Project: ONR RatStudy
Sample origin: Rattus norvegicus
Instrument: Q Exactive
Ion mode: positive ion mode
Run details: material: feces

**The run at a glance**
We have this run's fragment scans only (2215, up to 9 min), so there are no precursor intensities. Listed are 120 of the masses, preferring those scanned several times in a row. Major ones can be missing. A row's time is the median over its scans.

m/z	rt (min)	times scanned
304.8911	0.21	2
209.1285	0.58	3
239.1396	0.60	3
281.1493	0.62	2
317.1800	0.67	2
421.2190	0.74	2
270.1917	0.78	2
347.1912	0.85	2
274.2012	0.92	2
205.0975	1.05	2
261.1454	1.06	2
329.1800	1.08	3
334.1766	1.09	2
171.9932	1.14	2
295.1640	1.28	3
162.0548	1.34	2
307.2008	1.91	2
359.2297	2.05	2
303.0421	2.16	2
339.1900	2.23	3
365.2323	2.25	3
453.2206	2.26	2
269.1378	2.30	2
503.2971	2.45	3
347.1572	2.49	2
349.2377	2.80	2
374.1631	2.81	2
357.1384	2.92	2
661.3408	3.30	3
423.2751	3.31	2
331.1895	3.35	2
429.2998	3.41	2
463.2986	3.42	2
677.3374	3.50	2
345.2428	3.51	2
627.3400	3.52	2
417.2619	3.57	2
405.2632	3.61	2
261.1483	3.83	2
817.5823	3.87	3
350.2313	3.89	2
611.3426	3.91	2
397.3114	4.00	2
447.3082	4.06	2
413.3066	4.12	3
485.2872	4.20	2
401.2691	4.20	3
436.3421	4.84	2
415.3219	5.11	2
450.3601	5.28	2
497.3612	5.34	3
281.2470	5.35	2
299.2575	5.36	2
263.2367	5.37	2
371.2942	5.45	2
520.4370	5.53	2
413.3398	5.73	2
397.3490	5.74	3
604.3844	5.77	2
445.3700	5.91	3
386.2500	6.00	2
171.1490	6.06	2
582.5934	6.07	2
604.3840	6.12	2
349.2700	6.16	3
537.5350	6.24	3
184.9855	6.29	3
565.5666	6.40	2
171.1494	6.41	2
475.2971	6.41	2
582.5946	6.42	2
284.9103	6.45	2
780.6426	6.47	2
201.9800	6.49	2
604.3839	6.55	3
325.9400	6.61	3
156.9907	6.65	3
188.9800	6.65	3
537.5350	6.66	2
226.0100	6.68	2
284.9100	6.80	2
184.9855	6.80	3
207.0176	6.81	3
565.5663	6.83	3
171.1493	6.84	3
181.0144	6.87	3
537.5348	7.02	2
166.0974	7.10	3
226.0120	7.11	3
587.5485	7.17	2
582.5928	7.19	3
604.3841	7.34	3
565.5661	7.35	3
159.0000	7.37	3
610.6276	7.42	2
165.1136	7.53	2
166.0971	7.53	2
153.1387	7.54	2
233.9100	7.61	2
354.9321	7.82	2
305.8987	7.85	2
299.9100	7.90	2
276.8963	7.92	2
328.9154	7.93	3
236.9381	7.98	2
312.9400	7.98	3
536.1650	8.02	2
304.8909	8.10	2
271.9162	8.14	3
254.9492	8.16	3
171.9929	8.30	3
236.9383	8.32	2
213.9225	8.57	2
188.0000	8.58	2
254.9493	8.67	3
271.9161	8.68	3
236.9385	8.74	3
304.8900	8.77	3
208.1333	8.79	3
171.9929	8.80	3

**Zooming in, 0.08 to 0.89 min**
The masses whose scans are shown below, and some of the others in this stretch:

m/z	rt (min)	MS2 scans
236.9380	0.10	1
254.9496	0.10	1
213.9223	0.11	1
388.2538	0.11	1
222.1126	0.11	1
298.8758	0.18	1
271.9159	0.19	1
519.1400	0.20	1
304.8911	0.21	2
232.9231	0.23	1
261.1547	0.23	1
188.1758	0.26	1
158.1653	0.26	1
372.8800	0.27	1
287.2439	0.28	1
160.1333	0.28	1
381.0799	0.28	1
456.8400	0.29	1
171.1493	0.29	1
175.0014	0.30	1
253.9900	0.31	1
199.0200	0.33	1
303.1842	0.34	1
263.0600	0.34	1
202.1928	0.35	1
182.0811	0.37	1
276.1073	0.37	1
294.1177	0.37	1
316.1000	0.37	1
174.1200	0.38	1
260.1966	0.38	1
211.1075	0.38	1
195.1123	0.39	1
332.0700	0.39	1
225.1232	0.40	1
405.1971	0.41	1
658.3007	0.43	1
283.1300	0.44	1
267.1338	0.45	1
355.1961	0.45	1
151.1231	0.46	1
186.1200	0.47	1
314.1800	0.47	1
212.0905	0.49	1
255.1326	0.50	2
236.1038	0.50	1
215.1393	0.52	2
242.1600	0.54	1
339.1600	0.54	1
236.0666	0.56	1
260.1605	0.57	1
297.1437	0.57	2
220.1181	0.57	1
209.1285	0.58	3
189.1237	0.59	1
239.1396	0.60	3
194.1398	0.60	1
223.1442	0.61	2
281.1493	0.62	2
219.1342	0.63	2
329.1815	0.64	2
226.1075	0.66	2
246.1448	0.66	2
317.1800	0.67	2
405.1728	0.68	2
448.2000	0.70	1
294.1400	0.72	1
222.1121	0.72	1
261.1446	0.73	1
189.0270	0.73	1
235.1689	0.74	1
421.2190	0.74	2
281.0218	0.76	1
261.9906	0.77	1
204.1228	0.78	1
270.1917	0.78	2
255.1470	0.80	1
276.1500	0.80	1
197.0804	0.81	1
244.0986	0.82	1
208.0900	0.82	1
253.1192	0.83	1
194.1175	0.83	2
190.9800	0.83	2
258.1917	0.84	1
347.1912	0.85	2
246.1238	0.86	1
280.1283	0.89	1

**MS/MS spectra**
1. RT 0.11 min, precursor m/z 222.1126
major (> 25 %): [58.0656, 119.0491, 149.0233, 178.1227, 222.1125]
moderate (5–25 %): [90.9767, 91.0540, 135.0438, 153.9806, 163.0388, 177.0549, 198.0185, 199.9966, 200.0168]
Composition C12H16NO3+; not identified further. (p = 1.00).
Peaks:
  m/z 58.0656 C3H8N+
  m/z 91.0540 C7H7+
  m/z 119.0491 C8H7O+
  m/z 135.0438 C8H7O2+ loss of C4H9NO
  m/z 149.0233 C8H5O3+ loss of C4H11N
  m/z 163.0388 C9H7O3+ loss of C3H9N
  m/z 177.0549 C10H9O3+ loss of C2H7N
  m/z 178.1227 C11H16NO+ loss of CO2
  m/z 222.1125 C12H16NO3+ (precursor)

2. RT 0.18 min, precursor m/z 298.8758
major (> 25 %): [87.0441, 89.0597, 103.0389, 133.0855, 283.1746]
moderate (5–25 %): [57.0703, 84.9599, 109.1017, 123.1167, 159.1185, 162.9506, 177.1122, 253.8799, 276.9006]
Low-mass fragments fit 89.0597 C4H9O2+, 87.0441 C4H7O2+, 57.0703 C4H9+.

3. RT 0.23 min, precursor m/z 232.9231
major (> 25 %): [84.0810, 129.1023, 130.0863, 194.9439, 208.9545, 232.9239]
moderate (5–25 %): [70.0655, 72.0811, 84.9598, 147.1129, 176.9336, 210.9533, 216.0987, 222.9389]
No confident match or formula.

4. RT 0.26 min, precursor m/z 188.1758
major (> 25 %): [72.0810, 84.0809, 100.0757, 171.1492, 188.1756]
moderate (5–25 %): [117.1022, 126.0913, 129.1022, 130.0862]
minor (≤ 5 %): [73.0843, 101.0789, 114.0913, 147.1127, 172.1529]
C9H21N3O, seen as [M+H]+. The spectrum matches N1-Acetylspermidine, CC(=O)NCCCNCCCCN (MSI level 2). Stereochemistry is not determined. Compound class: Carboximidic acids and derivatives.
Peaks:
  m/z 72.0810 C4H10N+ (*CCCCN)
  m/z 84.0809 C5H10N+
  m/z 100.0757 C5H10NO+ (*CCCNC(C)=O)
  m/z 114.0913 C6H12NO+ loss of C3H10N2
  m/z 117.1022 C5H13N2O+ (*NCCCNC(C)=O)
  m/z 129.1022 C6H13N2O+ (*CNCCCNC(C)=O)
  m/z 171.1492 C9H19N2O+ loss of NH3
  m/z 188.1756 C9H22N3O+ (precursor)

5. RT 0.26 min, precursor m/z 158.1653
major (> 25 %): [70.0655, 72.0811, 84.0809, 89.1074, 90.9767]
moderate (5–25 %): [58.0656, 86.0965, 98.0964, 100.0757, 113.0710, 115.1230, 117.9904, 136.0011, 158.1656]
C8H20N3+; most likely C8H19N3 as [M+H]+. No structure assigned. (p = 0.93). Class: Organonitrogen compounds.
Peaks:
  m/z 58.0656 C3H8N+
  m/z 70.0655 C4H8N+ loss of C4H12N2
  m/z 72.0811 C4H10N+ loss of C4H10N2
  m/z 84.0809 C5H10N+ loss of C3H10N2
  m/z 86.0965 C5H12N+ loss of C3H8N2
  m/z 89.1074 C4H13N2+ loss of C4H7N
  m/z 98.0964 C6H12N+ loss of C2H8N2
  m/z 115.1230 C6H15N2+ loss of C2H5N
  m/z 158.1656 C8H20N3+ (precursor)
Candidates for C8H19N3 [M+H]+, with the chance of each:
  NCC=CCNCCCCN (in silico), p=0.15
  CNCCCNCC=CCN (in silico), p=0.03
  other, p=0.82

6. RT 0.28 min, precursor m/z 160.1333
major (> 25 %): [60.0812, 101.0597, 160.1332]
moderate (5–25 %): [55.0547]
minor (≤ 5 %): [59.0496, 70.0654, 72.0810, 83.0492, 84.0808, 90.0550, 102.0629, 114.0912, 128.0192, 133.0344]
Composition C8H18NO2+; not identified further. (p = 1.00).
Peaks:
  m/z 55.0547 C4H7+
  m/z 60.0812 C3H10N+
  m/z 70.0654 C4H8N+ loss of C4H10O2
  m/z 72.0810 C4H10N+ loss of C4H8O2
  m/z 83.0492 C5H7O+
  m/z 101.0597 C5H9O2+ loss of C3H9N
  m/z 114.0912 C6H12NO+ loss of C2H6O
  m/z 160.1332 C8H18NO2+ (precursor)

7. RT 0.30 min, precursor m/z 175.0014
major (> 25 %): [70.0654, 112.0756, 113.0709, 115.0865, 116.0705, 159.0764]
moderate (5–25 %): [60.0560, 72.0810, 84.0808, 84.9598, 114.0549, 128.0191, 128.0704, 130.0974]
No confident match or formula.

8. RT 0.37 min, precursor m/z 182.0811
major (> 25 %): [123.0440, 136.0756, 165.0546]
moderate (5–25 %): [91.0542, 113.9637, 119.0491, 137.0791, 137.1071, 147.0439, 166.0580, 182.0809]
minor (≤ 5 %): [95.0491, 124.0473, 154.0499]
Neutral formula C9H11NO3 ([M+H]+); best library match Tyrosine, SMILES c1cc(O)ccc1CC(N)C(=O)O. (Carboxylic acids and derivatives).
Peaks:
  m/z 91.0542 C7H7+ loss of C2H5NO3
  m/z 95.0491 C6H7O+ loss of C3H5NO2
  m/z 119.0491 C8H7O+ loss of CH5NO2
  m/z 123.0440 C7H7O2+ loss of C2H5NO
  m/z 136.0756 C8H10NO+ loss of CH2O2
  m/z 147.0439 C9H7O2+ loss of H2O + NH3
  m/z 165.0546 C9H9O3+ loss of NH3
  m/z 182.0809 C9H12NO3+ (precursor)

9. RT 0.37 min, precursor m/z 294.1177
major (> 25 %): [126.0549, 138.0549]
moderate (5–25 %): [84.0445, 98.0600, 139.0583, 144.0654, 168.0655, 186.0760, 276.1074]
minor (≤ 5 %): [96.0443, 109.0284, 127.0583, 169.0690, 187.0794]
[M+H]+ of N-Acetylmuramic Acid (C11H19NO8); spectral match. CC(=O)NC1C(O)OC(CO)C(O)C1OC(C)C(=O)O. (Organooxygen compounds).
Peaks:
  m/z 84.0445 C4H6NO+
  m/z 96.0443 C5H6NO+
  m/z 98.0600 C5H8NO+
  m/z 109.0284 C6H5O2+
  m/z 126.0549 C6H8NO2+
  m/z 138.0549 C7H8NO2+
  m/z 144.0654 C6H10NO3+
  m/z 168.0655 C8H10NO3+
  m/z 186.0760 C8H12NO4+
  m/z 276.1074 C11H18NO7+ loss of H2O

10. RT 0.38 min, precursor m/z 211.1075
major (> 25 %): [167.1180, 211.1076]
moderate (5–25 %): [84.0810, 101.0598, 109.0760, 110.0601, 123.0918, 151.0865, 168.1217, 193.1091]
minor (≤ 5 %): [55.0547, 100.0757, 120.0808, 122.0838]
Composition C10H15N2O3+; not identified further. (p = 0.99).
Peaks:
  m/z 55.0547 C4H7+
  m/z 84.0810 C5H10N+
  m/z 100.0757 C5H10NO+
  m/z 101.0598 C5H9O2+
  m/z 109.0760 C6H9N2+
  m/z 110.0601 C6H8NO+
  m/z 120.0808 C8H10N+ loss of C2H5NO3
  m/z 123.0918 C7H11N2+ loss of C3H4O3
  m/z 151.0865 C8H11N2O+ loss of C2H4O2
  m/z 167.1180 C9H15N2O+ loss of CO2
  m/z 211.1076 C10H15N2O3+ (precursor)

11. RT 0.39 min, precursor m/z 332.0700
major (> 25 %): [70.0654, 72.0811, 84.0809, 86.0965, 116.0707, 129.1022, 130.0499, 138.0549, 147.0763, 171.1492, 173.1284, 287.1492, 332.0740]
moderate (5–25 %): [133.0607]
Formula candidates: C15H14N3O4S+, score 0.29. Low-mass fragments fit 147.0763 C5H11N2O3+, 130.0499 C5H8NO3+, 116.0707 C5H10NO2+, 86.0965 C5H12N+, 84.0809 C5H10N+, 72.0811 C4H10N+, 70.0654 C4H8N+.

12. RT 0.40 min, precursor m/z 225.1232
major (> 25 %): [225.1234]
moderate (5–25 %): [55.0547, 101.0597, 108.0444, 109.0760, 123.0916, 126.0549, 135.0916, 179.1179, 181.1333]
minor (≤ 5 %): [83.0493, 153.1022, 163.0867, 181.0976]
Composition C11H17N2O3+; not identified further. (p = 0.99).
Peaks:
  m/z 55.0547 C4H7+
  m/z 83.0493 C5H7O+
  m/z 101.0597 C5H9O2+
  m/z 108.0444 C6H6NO+
  m/z 109.0760 C6H9N2+
  m/z 123.0916 C7H11N2+
  m/z 126.0549 C6H8NO2+ loss of C5H9NO
  m/z 135.0916 C8H11N2+ loss of C3H6O3
  m/z 153.1022 C8H13N2O+ loss of C3H4O2
  m/z 163.0867 C9H11N2O+ loss of C2H6O2
  m/z 179.1179 C10H15N2O+ loss of CH2O2
  m/z 181.0976 C9H13N2O2+ loss of C2H4O
  m/z 181.1333 C10H17N2O+ loss of CO2
  m/z 225.1234 C11H17N2O3+ (precursor)

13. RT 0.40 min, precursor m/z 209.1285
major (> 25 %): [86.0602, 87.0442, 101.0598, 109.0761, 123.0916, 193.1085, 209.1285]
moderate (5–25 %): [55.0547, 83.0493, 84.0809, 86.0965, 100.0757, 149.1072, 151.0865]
Composition C11H17N2O2+; not identified further. (p = 0.97).
Peaks:
  m/z 55.0547 C4H7+
  m/z 83.0493 C5H7O+
  m/z 84.0809 C5H10N+
  m/z 86.0602 C4H8NO+
  m/z 86.0965 C5H12N+
  m/z 87.0442 C4H7O2+
  m/z 100.0757 C5H10NO+
  m/z 101.0598 C5H9O2+
  m/z 109.0761 C6H9N2+
  m/z 123.0916 C7H11N2+ loss of C4H6O2
  m/z 149.1072 C9H13N2+ loss of C2H4O2
  m/z 151.0865 C8H11N2O+ loss of C3H6O
  m/z 193.1085 C11H15NO2+•
  m/z 209.1285 C11H17N2O2+ (precursor)

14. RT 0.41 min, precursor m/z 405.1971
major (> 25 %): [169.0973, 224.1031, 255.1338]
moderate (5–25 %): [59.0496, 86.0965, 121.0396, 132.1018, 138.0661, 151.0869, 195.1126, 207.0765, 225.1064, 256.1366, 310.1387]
Low-mass fragments fit 86.0965 C5H12N+, 59.0496 C3H7O+.

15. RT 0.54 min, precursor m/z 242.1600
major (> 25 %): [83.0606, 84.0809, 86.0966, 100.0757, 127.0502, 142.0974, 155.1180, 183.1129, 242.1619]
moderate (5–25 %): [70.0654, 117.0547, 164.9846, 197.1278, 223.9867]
Low-mass fragments fit 127.0502 C5H7N2O2+, 83.0606 C4H7N2+.

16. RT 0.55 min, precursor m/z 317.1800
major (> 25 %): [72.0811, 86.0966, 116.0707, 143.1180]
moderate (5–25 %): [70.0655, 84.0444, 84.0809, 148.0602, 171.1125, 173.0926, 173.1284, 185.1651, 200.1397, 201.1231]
C13H25N4O5+; most likely C13H24N4O5 as [M+H]+. No structure assigned. (p = 0.91).
Peaks:
  m/z 70.0655 C4H8N+
  m/z 72.0811 C4H10N+
  m/z 84.0444 C4H6NO+
  m/z 84.0809 C5H10N+
  m/z 86.0966 C5H12N+
  m/z 116.0707 C5H10NO2+
  m/z 143.1180 C7H15N2O+
  m/z 148.0602 C5H10NO4+
  m/z 171.1125 C8H15N2O2+
  m/z 173.0926 C7H13N2O3+
  m/z 173.1284 C8H17N2O2+
  m/z 185.1651 C10H21N2O+
  m/z 200.1397 C9H18N3O2+
  m/z 201.1231 C9H17N2O3+

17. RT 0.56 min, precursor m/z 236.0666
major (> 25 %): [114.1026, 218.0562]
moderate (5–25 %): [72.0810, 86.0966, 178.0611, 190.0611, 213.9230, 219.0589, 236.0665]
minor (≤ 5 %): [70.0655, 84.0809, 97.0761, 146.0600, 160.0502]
C10H10N3O4+; most likely C10H9N3O4 as [M+H]+. No structure assigned. (p = 0.91).
Peaks:
  m/z 178.0611 C8H8N3O2+ loss of C2H2O2
  m/z 190.0611 C9H8N3O2+ loss of CH2O2
  m/z 218.0562 C10H8N3O3+ loss of H2O
  m/z 236.0665 C10H10N3O4+ (precursor)

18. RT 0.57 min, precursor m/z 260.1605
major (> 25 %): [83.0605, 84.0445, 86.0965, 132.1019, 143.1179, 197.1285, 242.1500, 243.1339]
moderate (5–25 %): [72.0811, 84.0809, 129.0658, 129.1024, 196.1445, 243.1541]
C11H22N3O4+; most likely C11H21N3O4 as [M+H]+. No structure assigned. (p = 0.98). Class: Carboxylic acids and derivatives.
Peaks:
  m/z 72.0811 C4H10N+
  m/z 83.0605 C4H7N2+
  m/z 84.0445 C4H6NO+
  m/z 84.0809 C5H10N+
  m/z 86.0965 C5H12N+
  m/z 129.0658 C5H9N2O2+
  m/z 129.1024 C6H13N2O+
  m/z 132.1019 C6H14NO2+
  m/z 143.1179 C7H15N2O+
  m/z 196.1445 C10H18N3O+ loss of CH2O2 + H2O
  m/z 197.1285 C10H17N2O2+ loss of CH5NO2
  m/z 242.1500 C11H20N3O3+ loss of H2O
  m/z 243.1339 C11H19N2O4+ loss of NH3
Candidates for C11H21N3O4 [M+H]+, with the chance of each:
  Gln-Ile, CCC(C)C(NC(=O)C(N)CCC(N)=O)C(=O)O, p=0.10
  Gln-Leu, CC(C)CC(NC(=O)C(N)CCC(N)=O)C(=O)O, p=0.06
  other, p=0.84

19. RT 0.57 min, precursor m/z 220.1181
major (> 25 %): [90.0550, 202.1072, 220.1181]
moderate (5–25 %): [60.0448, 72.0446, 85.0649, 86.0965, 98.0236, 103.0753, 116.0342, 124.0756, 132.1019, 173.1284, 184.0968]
Putatively pantothenic acid (C9H17NO5, [M+H]+): N(CCC(=O)O)C(=O)C(O)C(C)(C)CO Isomers are not excluded. Compound class: Organooxygen compounds.
Peaks:
  m/z 72.0446 C3H6NO+
  m/z 85.0649 C5H9O+
  m/z 86.0965 C5H12N+
  m/z 90.0550 C3H8NO2+
  m/z 98.0236 C4H4NO2+
  m/z 103.0753 C5H11O2+ (*C(O)C(C)(C)CO)
  m/z 116.0342 C4H6NO3+ (*C(=O)NCCC(=O)O)
  m/z 124.0756 C7H10NO+
  m/z 184.0968 C9H14NO3+ loss of 2 H2O
  m/z 202.1072 C9H16NO4+ loss of H2O
  m/z 220.1181 C9H18NO5+ (precursor)

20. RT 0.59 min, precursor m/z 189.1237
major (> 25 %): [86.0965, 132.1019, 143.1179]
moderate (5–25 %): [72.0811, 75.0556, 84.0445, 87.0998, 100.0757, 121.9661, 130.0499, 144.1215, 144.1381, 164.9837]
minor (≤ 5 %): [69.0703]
C8H17N2O3+; most likely C8H16N2O3 as [M+H]+. No structure assigned. (p = 0.92). Class: Carboxylic acids and derivatives.
Peaks:
  m/z 72.0811 C4H10N+
  m/z 75.0556 C2H7N2O+
  m/z 84.0445 C4H6NO+
  m/z 86.0965 C5H12N+
  m/z 100.0757 C5H10NO+ loss of C3H7NO2
  m/z 130.0499 C5H8NO3+ loss of C3H9N
  m/z 132.1019 C6H14NO2+ loss of C2H3NO
  m/z 143.1179 C7H15N2O+ loss of CH2O2
Candidates for C8H16N2O3 [M+H]+, with the chance of each:
  Gly-Ile, CCC(C)C(NC(=O)CN)C(=O)O, p=0.15
  Gly-Leu, CC(C)CC(NC(=O)CN)C(=O)O, p=0.12
  other, p=0.73

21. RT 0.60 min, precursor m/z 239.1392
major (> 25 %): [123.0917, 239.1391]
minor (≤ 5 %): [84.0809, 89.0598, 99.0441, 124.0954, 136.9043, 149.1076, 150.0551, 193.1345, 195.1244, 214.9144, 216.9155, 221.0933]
Composition C12H19N2O3+; not identified further. (p = 0.97).
Peaks:
  m/z 84.0809 C5H10N+
  m/z 123.0917 C7H11N2+
  m/z 149.1076 C9H13N2+ loss of C3H6O3
  m/z 150.0551 C8H8NO2+ loss of C4H11NO
  m/z 193.1345 C11H17N2O+ loss of CH2O2
  m/z 239.1391 C12H19N2O3+ (precursor)

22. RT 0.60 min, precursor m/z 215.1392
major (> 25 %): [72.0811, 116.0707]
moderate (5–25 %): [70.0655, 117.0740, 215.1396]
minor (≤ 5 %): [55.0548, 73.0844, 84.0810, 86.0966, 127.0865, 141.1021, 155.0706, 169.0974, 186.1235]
[M+H]+ of Valylproline (C10H18N2O3); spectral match. CC(C)C(N)C(=O)N1CCCC1C(=O)O Isomers are not excluded. Belongs to Carboxylic acids and derivatives.
Peaks:
  m/z 55.0548 C4H7+
  m/z 70.0655 C4H8N+ pyrrolinium (proline/pyrrolidine immonium)
  m/z 72.0811 C4H10N+ valine immonium
  m/z 84.0810 C5H10N+
  m/z 86.0966 C5H12N+
  m/z 116.0707 C5H10NO2+ (*N1CCCC1C(=O)O)
  m/z 127.0865 C6H11N2O+ loss of C4H8O2
  m/z 215.1396 C10H19N2O3+ (precursor)

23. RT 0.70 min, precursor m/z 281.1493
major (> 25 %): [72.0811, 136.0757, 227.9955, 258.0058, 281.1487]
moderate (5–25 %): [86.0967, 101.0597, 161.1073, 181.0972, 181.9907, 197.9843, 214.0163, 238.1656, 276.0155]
C14H21N2O4+; most likely C14H20N2O4 as [M+H]+. No structure assigned. (p = 0.80). Class: Carboxylic acids and derivatives.
Peaks:
  m/z 72.0811 C4H10N+
  m/z 86.0967 C5H12N+
  m/z 101.0597 C5H9O2+
  m/z 136.0757 C8H10NO+
  m/z 161.1073 C10H13N2+
  m/z 181.0972 C9H13N2O2+
  m/z 281.1487 C14H21N2O4+ (precursor)
Candidates for C14H20N2O4 [M+H]+, with the chance of each:
  Val-Tyr, CC(C)C(N)C(=O)NC(Cc1ccc(O)cc1)C(=O)O, p=0.15
  CCCC(N)C(=O)NC(Cc1ccc(O)cc1)C(=O)O, p=0.06
  other, p=0.79

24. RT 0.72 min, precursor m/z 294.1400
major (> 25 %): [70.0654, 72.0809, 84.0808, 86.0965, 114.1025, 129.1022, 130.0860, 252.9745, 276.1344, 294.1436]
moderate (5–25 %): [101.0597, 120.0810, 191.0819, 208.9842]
Low-mass fragments fit 86.0965 C5H12N+, 84.0808 C5H10N+, 72.0809 C4H10N+, 70.0654 C4H8N+.

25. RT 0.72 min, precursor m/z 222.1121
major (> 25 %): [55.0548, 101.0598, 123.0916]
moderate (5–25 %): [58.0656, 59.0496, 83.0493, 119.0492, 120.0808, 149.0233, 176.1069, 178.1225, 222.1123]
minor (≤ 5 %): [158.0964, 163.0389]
C12H16NO3+; most likely C12H15NO3 as [M+H]+. No structure assigned. (p = 0.91).
Peaks:
  m/z 55.0548 C4H7+
  m/z 58.0656 C3H8N+
  m/z 59.0496 C3H7O+
  m/z 83.0493 C5H7O+
  m/z 101.0598 C5H9O2+
  m/z 119.0492 C8H7O+
  m/z 120.0808 C8H10N+
  m/z 149.0233 C8H5O3+ loss of C4H11N
  m/z 176.1069 C11H14NO+ loss of CH2O2
  m/z 178.1225 C11H16NO+ loss of CO2
  m/z 222.1123 C12H16NO3+ (precursor)

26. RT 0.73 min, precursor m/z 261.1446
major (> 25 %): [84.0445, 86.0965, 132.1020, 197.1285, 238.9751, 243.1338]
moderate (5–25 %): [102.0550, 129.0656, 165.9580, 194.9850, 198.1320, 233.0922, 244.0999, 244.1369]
C11H21N2O5+; most likely C11H20N2O5 as [M+H]+. No structure assigned. (p = 0.94). Class: Carboxylic acids and derivatives.
Peaks:
  m/z 84.0445 C4H6NO+
  m/z 86.0965 C5H12N+
  m/z 102.0550 C4H8NO2+
  m/z 129.0656 C5H9N2O2+
  m/z 132.1020 C6H14NO2+
  m/z 197.1285 C10H17N2O2+ loss of CH2O2 + H2O
  m/z 243.1338 C11H19N2O4+ loss of H2O
Candidates for C11H20N2O5 [M+H]+, with the chance of each:
  Glu-Leu, CC(C)CC(NC(=O)C(N)CCC(=O)O)C(=O)O, p=0.18
  glutamylisoleucine, CCC(C)C(NC(=O)C(N)CCC(=O)O)C(=O)O, p=0.10
  other, p=0.72

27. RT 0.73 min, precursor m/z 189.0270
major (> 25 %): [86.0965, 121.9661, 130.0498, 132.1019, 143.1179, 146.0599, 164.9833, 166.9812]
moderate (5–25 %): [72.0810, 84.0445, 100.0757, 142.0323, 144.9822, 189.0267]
Best ion formula, uncertain: C7H6N2NaO3+. Another ion of the same compound would help confirm this. Some main peaks are unassigned, so the spectrum may be mixed.

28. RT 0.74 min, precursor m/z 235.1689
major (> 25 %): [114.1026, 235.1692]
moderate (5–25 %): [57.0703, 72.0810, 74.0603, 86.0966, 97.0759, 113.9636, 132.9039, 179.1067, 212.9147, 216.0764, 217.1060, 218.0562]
Best ion formula, uncertain: C15H23O2+. A better scan would help confirm this.

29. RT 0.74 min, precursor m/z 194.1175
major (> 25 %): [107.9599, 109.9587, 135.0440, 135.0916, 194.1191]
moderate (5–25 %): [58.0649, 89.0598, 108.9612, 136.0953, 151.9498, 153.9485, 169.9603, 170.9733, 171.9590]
Neutral losses: C3H9N to 135.0440. Low-mass fragments fit 135.0916 C8H11N2+, 89.0598 C4H9O2+, 58.0649 C3H8N+.

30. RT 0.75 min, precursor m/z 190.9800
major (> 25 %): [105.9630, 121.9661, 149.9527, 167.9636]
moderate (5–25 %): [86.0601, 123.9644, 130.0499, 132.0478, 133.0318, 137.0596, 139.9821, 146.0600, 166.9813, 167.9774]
Likely inorganic or metal-containing ion. (p = 0.80)

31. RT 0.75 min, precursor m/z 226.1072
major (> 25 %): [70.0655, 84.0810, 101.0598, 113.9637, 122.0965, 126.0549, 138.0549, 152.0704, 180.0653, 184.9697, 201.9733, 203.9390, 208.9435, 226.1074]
C11H16NO4+; most likely C11H15NO4 as [M+H]+. No structure assigned. (p = 0.75).
Peaks:
  m/z 70.0655 C4H8N+
  m/z 84.0810 C5H10N+
  m/z 101.0598 C5H9O2+
  m/z 122.0965 C8H12N+
  m/z 126.0549 C6H8NO2+
  m/z 138.0549 C7H8NO2+ loss of C4H8O2
  m/z 152.0704 C8H10NO2+ loss of C3H6O2
  m/z 180.0653 C9H10NO3+ loss of C2H6O
  m/z 226.1074 C11H16NO4+ (precursor)

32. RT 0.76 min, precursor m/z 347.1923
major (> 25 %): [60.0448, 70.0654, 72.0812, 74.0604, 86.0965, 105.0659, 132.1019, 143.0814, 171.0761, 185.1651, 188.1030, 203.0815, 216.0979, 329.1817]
C14H27N4O6+; most likely C14H26N4O6 as [M+H]+. No structure assigned. (p = 0.98).
Peaks:
  m/z 60.0448 C2H6NO+
  m/z 70.0654 C4H8N+
  m/z 72.0812 C4H10N+
  m/z 74.0604 C3H8NO+
  m/z 86.0965 C5H12N+
  m/z 105.0659 C3H9N2O2+
  m/z 132.1019 C6H14NO2+
  m/z 143.0814 C6H11N2O2+
  m/z 171.0761 C7H11N2O3+
  m/z 185.1651 C10H21N2O+
  m/z 188.1030 C7H14N3O3+
  m/z 203.0815 C11H11N2O2+
  m/z 216.0979 C8H14N3O4+
  m/z 329.1817 C14H25N4O5+ loss of H2O
Candidates for C14H26N4O6 [M+H]+, with the chance of each:
  Asn-Thr-Leu, CC(C)CC(NC(=O)C(NC(=O)C(N)CC(N)=O)C(C)O)C(=O)O, p=0.13
  Asn-Thr-Ile, CCC(C)C(NC(=O)C(NC(=O)C(N)CC(N)=O)C(C)O)C(=O)O, p=0.06
  other, p=0.81

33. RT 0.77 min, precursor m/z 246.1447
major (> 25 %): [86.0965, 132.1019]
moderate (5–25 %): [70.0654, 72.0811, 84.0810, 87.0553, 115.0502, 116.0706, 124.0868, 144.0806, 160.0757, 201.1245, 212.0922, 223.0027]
C10H20N3O4+; most likely C10H19N3O4 as [M+H]+. No structure assigned. (p = 0.94). Class: Carboxylic acids and derivatives.
Peaks:
  m/z 70.0654 C4H8N+
  m/z 72.0811 C4H10N+
  m/z 84.0810 C5H10N+
  m/z 86.0965 C5H12N+
  m/z 87.0553 C3H7N2O+
  m/z 115.0502 C4H7N2O2+
  m/z 116.0706 C5H10NO2+
  m/z 124.0868 C6H10N3+
  m/z 132.1019 C6H14NO2+
  m/z 201.1245 C9H17N2O3+ loss of CH3NO
Candidates for C10H19N3O4 [M+H]+, with the chance of each:
  Gly-Gly-Ile, CCC(C)C(NC(=O)CNC(=O)CN)C(=O)O, p=0.11
  Gly-Gly-Leu, CC(C)CC(NC(=O)CNC(=O)CN)C(=O)O, p=0.07
  other, p=0.82

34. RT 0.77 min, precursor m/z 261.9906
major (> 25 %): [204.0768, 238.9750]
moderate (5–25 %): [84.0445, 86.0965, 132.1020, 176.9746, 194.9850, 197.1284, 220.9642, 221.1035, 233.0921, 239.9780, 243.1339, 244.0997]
No annotation.

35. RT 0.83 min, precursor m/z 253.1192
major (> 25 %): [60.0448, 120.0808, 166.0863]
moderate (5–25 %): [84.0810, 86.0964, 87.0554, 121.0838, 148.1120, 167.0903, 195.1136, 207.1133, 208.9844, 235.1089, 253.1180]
Level 3: C12H16N2O4 | [M+H]+ | Ser-phe or isomer | NC(CO)C(=O)NC(Cc1ccccc1)C(=O)O. Compound class: Carboxylic acids and derivatives.
Peaks:
  m/z 60.0448 C2H6NO+
  m/z 84.0810 C5H10N+
  m/z 86.0964 C5H12N+
  m/z 87.0554 C3H7N2O+
  m/z 120.0808 C8H10N+
  m/z 166.0863 C9H12NO2+ loss of C3H5NO2
  m/z 195.1136 C10H15N2O2+ loss of C2H2O2
  m/z 207.1133 C11H15N2O2+ loss of CH2O2
  m/z 235.1089 C12H15N2O3+ loss of H2O
  m/z 253.1180 C12H17N2O4+ (precursor)

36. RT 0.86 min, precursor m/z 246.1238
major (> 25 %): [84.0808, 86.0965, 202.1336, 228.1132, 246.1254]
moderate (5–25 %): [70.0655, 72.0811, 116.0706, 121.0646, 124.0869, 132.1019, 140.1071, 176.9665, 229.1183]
C13H16N3O2+; most likely C13H15N3O2 as [M+H]+. No structure assigned. (p = 0.76).
Peaks:
  m/z 70.0655 C4H8N+
  m/z 72.0811 C4H10N+
  m/z 84.0808 C5H10N+
  m/z 86.0965 C5H12N+
  m/z 116.0706 C5H10NO2+
  m/z 121.0646 C8H9O+
  m/z 124.0869 C6H10N3+
  m/z 202.1336 C12H16N3+ loss of CO2
  m/z 228.1132 C13H14N3O+ loss of H2O
  m/z 246.1254 C13H16N3O2+ (precursor)

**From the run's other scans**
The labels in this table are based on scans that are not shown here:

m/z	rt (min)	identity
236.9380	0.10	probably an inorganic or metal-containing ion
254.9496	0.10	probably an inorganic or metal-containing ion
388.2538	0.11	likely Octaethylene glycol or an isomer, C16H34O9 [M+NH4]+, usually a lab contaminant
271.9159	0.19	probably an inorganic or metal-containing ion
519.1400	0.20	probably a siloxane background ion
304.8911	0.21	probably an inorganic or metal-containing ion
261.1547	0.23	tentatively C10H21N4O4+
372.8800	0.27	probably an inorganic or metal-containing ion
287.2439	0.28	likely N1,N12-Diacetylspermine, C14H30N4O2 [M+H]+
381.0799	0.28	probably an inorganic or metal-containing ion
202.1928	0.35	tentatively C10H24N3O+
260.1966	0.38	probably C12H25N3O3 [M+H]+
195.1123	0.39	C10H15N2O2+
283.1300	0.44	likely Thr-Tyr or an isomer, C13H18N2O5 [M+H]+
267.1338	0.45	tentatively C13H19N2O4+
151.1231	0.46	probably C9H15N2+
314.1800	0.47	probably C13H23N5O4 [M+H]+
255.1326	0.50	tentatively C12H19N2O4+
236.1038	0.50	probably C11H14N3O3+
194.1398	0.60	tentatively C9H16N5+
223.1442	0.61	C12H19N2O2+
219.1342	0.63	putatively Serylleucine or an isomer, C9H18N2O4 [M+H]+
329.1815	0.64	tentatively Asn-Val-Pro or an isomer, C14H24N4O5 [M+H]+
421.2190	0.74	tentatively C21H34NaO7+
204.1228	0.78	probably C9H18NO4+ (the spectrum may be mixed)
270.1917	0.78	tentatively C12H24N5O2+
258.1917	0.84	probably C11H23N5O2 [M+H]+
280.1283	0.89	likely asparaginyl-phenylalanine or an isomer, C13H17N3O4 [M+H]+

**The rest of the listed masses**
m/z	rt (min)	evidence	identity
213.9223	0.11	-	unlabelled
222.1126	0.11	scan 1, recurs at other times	C12H16NO3+ (perhaps background, or a peak's tail)
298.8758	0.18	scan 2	unlabelled
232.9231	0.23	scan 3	unlabelled
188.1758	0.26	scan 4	putatively N1-Acetylspermidine, C9H21N3O [M+H]+
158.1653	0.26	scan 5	probably C8H19N3 [M+H]+
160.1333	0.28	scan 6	C8H18NO2+
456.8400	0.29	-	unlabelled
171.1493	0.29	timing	probably [M+H-NH3]+ of the molecule that gives 188.1758 (putatively N1-Acetylspermidine)
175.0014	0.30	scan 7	unlabelled
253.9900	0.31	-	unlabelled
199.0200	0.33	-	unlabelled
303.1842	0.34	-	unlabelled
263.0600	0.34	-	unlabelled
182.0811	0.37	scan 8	putatively Tyrosine, C9H11NO3 [M+H]+
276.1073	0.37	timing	probably [M+H-H2O]+ of the molecule that gives 294.1177 (putatively N-Acetylmuramic Acid)
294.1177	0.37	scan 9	putatively N-Acetylmuramic Acid, C11H19NO8 [M+H]+
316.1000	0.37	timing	probably [M+Na]+ of the molecule that gives 294.1177 (putatively N-Acetylmuramic Acid)
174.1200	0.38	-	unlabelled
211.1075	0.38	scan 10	C10H15N2O3+
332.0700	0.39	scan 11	unlabelled
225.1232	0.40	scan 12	C11H17N2O3+
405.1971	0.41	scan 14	unlabelled
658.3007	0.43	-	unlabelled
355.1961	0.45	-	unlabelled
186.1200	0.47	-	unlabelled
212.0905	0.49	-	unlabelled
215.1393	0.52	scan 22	putatively Valylproline, C10H18N2O3 [M+H]+
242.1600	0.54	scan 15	unlabelled
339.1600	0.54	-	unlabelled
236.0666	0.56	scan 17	probably C10H9N3O4 [M+H]+
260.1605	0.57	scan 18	probably C11H21N3O4 [M+H]+
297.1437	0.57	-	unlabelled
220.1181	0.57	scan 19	putatively pantothenic acid, C9H17NO5 [M+H]+
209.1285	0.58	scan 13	C11H17N2O2+
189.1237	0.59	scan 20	probably C8H16N2O3 [M+H]+
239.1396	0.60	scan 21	C12H19N2O3+
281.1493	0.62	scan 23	probably C14H20N2O4 [M+H]+
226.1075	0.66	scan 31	probably C11H15NO4 [M+H]+
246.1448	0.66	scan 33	probably C10H19N3O4 [M+H]+
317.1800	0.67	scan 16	probably C13H24N4O5 [M+H]+
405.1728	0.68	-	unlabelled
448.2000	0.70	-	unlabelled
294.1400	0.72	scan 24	unlabelled
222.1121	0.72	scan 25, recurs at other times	probably C12H15NO3 [M+H]+ (perhaps background, or a peak's tail)
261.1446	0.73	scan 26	probably C11H20N2O5 [M+H]+
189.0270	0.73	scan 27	tentatively C7H6N2NaO3+ (the spectrum may be mixed)
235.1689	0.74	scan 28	tentatively C15H23O2+
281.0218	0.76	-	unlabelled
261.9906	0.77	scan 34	unlabelled
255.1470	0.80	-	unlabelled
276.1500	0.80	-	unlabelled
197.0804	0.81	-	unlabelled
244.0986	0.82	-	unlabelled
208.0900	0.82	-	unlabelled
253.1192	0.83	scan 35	tentatively Ser-phe or an isomer, C12H16N2O4 [M+H]+
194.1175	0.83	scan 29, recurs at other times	unlabelled (perhaps background, or a peak's tail)
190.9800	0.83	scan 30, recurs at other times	probably an inorganic or metal-containing ion (perhaps background, or a peak's tail)
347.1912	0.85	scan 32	probably C14H26N4O6 [M+H]+
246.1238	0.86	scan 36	probably C13H15N3O2 [M+H]+

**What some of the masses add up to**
- At 0.26 min, 2 masses probably come from one molecule, putatively N1-Acetylspermidine (C9H21N3O): 188.1758 [M+H]+ and 171.1493 [M+H-NH3]+.
- At 0.37 min, 3 masses probably come from one molecule, putatively N-Acetylmuramic Acid (C11H19NO8): 294.1177 [M+H]+, 316.1000 [M+Na]+ and 276.1073 [M+H-H2O]+.